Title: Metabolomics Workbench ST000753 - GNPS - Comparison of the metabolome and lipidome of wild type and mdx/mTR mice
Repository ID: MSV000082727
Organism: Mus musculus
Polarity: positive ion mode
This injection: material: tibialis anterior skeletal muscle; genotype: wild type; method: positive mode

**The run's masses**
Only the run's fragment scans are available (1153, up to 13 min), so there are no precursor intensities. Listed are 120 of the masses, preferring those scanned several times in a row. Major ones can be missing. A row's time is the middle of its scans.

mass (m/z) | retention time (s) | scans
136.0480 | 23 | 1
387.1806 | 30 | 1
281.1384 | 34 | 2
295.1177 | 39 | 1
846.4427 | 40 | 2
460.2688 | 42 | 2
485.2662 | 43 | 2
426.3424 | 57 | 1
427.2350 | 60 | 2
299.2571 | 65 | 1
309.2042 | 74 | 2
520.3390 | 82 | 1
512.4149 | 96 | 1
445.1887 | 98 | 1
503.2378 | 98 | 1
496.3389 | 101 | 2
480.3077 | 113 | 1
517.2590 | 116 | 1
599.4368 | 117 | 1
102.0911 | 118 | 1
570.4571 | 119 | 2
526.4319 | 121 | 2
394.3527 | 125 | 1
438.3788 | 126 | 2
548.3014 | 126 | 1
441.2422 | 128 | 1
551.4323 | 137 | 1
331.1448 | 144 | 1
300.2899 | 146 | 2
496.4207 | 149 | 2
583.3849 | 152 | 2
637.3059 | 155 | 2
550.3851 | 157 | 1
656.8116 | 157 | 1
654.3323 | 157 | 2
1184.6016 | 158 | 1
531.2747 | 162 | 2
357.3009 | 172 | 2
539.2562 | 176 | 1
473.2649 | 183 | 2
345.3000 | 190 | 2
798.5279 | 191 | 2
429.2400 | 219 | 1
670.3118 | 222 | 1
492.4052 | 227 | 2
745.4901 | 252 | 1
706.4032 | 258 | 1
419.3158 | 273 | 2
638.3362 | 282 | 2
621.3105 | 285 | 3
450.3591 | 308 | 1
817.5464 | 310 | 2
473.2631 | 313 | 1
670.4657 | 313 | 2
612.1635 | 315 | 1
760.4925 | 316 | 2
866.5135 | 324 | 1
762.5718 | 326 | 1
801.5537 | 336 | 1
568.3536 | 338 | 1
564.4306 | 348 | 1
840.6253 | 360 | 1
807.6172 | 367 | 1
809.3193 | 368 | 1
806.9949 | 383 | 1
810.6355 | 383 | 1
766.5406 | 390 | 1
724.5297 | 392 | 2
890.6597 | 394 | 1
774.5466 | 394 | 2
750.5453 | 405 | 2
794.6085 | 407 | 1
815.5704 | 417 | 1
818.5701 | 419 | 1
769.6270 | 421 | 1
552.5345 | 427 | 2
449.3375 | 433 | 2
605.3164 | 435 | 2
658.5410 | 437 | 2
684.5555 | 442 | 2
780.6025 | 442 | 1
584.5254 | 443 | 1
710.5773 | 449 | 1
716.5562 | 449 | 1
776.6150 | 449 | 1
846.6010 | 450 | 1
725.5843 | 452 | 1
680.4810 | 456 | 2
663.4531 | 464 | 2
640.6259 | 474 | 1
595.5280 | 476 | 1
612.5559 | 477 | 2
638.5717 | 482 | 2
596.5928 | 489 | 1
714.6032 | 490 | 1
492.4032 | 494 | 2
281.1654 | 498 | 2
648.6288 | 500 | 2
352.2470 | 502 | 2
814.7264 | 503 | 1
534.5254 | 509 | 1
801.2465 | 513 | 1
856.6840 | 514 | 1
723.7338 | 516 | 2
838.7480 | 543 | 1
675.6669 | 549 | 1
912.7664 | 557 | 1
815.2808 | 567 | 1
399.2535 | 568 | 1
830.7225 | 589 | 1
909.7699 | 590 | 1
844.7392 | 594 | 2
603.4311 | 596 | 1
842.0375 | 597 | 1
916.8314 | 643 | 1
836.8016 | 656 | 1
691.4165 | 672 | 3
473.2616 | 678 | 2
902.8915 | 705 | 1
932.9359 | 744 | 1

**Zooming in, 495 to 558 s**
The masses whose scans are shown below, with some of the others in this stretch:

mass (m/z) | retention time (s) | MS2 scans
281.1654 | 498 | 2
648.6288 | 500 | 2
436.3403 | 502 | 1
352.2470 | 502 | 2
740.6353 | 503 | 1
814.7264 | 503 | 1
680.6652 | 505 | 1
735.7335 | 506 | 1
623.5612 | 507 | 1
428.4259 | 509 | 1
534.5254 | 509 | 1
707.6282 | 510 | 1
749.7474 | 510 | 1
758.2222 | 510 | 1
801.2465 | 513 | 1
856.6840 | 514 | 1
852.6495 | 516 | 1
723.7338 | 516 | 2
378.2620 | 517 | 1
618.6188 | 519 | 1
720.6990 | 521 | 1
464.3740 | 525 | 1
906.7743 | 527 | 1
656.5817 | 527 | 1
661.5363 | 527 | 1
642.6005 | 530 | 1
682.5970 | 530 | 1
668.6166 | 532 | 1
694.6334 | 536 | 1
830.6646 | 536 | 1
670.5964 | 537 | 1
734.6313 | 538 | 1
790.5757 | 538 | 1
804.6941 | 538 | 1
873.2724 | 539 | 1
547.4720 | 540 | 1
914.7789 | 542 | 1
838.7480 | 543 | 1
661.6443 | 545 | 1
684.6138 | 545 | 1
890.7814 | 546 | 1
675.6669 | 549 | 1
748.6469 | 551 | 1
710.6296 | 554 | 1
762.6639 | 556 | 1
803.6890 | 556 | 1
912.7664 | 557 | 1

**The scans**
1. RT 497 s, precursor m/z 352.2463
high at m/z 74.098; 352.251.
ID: Ion formula C20H34NO4+; adduct and structure open. This scan alone may not settle the call.

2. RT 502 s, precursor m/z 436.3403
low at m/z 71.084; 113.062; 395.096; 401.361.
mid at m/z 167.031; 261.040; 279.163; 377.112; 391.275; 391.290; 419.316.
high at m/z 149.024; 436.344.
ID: Ion C26H46NO4+, likely [M+NH4]+ of C26H42O4; structure open.

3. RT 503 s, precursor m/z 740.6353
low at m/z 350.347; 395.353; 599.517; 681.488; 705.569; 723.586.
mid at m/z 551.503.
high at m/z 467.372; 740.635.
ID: Tentative composition C44H86NO7+.
Peaks:
- 395.353: C25H47O3+
- 467.372: C28H51O5+
- 551.503: C35H67O4+
- 740.635: precursor

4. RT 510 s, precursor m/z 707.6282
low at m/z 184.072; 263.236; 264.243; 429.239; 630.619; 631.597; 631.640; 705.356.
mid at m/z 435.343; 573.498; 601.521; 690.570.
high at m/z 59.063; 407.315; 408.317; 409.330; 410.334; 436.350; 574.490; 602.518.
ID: Ion formula C43H83N2O5+; adduct and structure open. Another ion of the same compound would help confirm this.

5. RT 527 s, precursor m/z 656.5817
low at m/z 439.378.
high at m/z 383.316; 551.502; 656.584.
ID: Ion C39H78NO6+, likely [M+NH4]+ of C39H74O6; structure open. Confidence 0.99. Class: Glycerolipids.
Peaks:
- 383.316: C23H43O4+
- 439.378: C27H51O4+
- 551.502: C35H67O4+
- 656.584: precursor

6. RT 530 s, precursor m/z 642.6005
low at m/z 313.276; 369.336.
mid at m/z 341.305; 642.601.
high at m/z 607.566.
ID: diacylglycerol; DG 36:0; C39H76O5; [M+NH4]+.
Peaks:
- 341.305: C21H41O3+
- 369.336: C23H45O3+
- 607.566: C39H75O4+ loss of H2O + NH3
- 642.601: precursor

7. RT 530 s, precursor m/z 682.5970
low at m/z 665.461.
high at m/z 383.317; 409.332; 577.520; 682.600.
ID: Level 3: TG 38:1 | C41H76O6 | [M+NH4]+.
Peaks:
- 383.317: C23H43O4+
- 409.332: C25H45O4+
- 577.520: C37H69O4+
- 682.600: precursor

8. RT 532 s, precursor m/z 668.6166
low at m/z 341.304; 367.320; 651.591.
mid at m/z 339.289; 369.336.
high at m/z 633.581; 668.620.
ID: diacylglycerol; DG 18:1_20:0; C41H78O5; [M+NH4]+.
Peaks:
- 339.289: C21H39O3+
- 341.304: C21H41O3+
- 367.320: C23H43O3+
- 369.336: C23H45O3+
- 633.581: C41H77O4+ loss of H2O + NH3
- 651.591: C41H79O5+ loss of NH3
- 668.620: precursor

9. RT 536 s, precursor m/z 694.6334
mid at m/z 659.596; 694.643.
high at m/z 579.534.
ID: Ion C43H84NO5+, likely [M+NH4]+ of C43H80O5; structure open. Confidence 0.97.
Peaks:
- 579.534: C37H71O4+
- 659.596: C43H79O4+ loss of H2O + NH3

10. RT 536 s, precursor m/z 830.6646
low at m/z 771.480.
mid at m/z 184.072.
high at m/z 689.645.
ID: Ion formula C47H93NO8P+; adduct and structure open. Confidence 1.00.
Peaks:
- 184.072: C5H15NO4P+
- 689.645: C45H85O4+

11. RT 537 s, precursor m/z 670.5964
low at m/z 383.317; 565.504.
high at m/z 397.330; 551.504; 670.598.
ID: Ion C40H80NO6+, likely [M+NH4]+ of C40H76O6; structure open. Confidence 0.96.
Peaks:
- 383.317: C23H43O4+
- 397.330: C24H45O4+
- 551.504: C35H67O4+
- 670.598: precursor

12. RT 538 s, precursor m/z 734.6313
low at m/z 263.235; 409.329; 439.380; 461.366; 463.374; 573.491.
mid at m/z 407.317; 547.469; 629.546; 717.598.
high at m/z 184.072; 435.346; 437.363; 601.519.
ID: Level 3: TG 42:3 | C45H80O6 | [M+NH4]+.
Peaks:
- 407.317: C25H43O4+
- 409.329: C25H45O4+
- 435.346: C27H47O4+
- 437.363: C27H49O4+
- 439.380: C27H51O4+
- 547.469: C35H63O4+
- 573.491: C37H65O4+
- 601.519: C39H69O4+
- 629.546: C41H73O4+
- 717.598: C45H81O6+ loss of NH3

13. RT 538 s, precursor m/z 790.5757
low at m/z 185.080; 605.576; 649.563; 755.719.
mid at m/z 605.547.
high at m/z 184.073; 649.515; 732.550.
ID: Level 4: C46H81NO7P+.
Peaks:
- 184.073: C5H15NO4P+
- 185.080: C9H13O4+
- 605.547: C39H73O4+
- 732.550: C44H77O6P+•

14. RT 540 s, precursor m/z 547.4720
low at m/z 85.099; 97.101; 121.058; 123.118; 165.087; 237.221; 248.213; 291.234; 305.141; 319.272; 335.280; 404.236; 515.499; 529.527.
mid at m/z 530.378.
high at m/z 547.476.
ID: Fragments with one fitting formula: 123.118 C9H15+, 97.101 C7H13+. Formula: undetermined. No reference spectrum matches.

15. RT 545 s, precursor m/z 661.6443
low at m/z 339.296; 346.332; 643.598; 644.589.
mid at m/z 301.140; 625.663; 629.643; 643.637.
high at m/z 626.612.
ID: Reads as inorganic or metal-containing ion. Confidence 0.80.

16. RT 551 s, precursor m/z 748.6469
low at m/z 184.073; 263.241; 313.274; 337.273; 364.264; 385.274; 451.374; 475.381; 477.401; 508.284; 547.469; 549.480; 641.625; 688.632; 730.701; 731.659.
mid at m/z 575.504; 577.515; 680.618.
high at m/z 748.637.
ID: Level 4: C46H86NO6+.
Peaks:
- 313.274: C19H37O3+
- 337.273: C21H37O3+
- 364.264: C25H34NO+
- 385.274: C25H37O3+
- 547.469: C35H63O4+
- 575.504: C37H67O4+
- 577.515: C37H69O4+
- 641.625: C44H81O2+
- 680.618: C42H82NO5+ loss of C4H4O
- 748.637: precursor

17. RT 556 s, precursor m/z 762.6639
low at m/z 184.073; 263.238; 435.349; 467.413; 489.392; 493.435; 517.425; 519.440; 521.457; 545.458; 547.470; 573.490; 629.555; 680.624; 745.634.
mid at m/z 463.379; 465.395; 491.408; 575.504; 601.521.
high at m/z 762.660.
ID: triacylglycerol; TG 44:3; C47H84O6; [M+NH4]+.
Peaks:
- 263.238: C18H31O+
- 435.349: C27H47O4+
- 463.379: C29H51O4+
- 465.395: C29H53O4+
- 489.392: C31H53O4+
- 491.408: C31H55O4+
- 517.425: C33H57O4+
- 519.440: C33H59O4+
- 521.457: C33H61O4+
- 545.458: C35H61O4+
- 547.470: C35H63O4+
- 573.490: C37H65O4+
- 575.504: C37H67O4+
- 601.521: C39H69O4+
- 745.634: C47H85O6+ loss of NH3
- 762.660: precursor

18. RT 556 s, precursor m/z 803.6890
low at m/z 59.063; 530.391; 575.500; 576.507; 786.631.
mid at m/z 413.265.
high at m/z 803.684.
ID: Ion formula C49H91N2O6+; adduct and structure open. Another ion of the same compound would help confirm this. Confidence 0.94.
Peaks:
- 413.265: C21H37N2O6+
- 803.684: precursor

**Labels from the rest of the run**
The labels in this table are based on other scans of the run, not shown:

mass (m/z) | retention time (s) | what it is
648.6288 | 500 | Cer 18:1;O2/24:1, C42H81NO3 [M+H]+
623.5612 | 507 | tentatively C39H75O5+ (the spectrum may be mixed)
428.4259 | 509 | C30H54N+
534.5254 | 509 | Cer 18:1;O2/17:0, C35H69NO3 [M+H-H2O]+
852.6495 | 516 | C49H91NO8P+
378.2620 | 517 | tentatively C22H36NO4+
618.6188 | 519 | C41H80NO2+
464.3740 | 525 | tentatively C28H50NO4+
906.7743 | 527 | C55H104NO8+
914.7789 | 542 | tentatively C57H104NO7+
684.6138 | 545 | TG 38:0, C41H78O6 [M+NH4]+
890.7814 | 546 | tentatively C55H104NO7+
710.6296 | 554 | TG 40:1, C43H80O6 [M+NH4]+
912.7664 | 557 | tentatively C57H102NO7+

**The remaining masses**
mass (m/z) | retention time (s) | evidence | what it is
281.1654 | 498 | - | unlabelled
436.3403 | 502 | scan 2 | probably C26H42O4 [M+NH4]+
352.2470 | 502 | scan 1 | probably C20H34NO4+
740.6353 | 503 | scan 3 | tentatively C44H86NO7+
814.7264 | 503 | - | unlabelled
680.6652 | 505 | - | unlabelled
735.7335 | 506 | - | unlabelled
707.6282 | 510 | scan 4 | probably C43H83N2O5+
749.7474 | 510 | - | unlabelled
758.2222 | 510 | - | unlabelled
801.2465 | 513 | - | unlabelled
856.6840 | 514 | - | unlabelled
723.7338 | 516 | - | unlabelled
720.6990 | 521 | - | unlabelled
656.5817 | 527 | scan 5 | probably C39H74O6 [M+NH4]+
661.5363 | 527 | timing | probably [M+Na]+ of the molecule that gives 656.5817 (C39H74O6)
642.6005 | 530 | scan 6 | DG 36:0, C39H76O5 [M+NH4]+
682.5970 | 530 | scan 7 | TG 38:1, C41H76O6 [M+NH4]+
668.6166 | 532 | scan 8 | DG 18:1_20:0, C41H78O5 [M+NH4]+
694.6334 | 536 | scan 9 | probably C43H80O5 [M+NH4]+
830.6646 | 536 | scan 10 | C47H93NO8P+
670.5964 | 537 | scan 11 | probably C40H76O6 [M+NH4]+
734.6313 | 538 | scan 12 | TG 42:3, C45H80O6 [M+NH4]+
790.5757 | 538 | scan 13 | C46H81NO7P+
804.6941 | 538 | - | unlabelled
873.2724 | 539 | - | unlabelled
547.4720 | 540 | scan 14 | unlabelled
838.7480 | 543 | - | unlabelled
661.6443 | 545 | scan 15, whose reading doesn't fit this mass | unlabelled
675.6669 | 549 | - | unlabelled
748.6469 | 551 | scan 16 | C46H86NO6+
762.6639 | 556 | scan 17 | TG 44:3, C47H84O6 [M+NH4]+
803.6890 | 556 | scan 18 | probably C49H91N2O6+

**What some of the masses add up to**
- At 527 s, 2 masses probably come from one molecule, C39H74O6: 656.5817 [M+NH4]+ and 661.5363 [M+Na]+.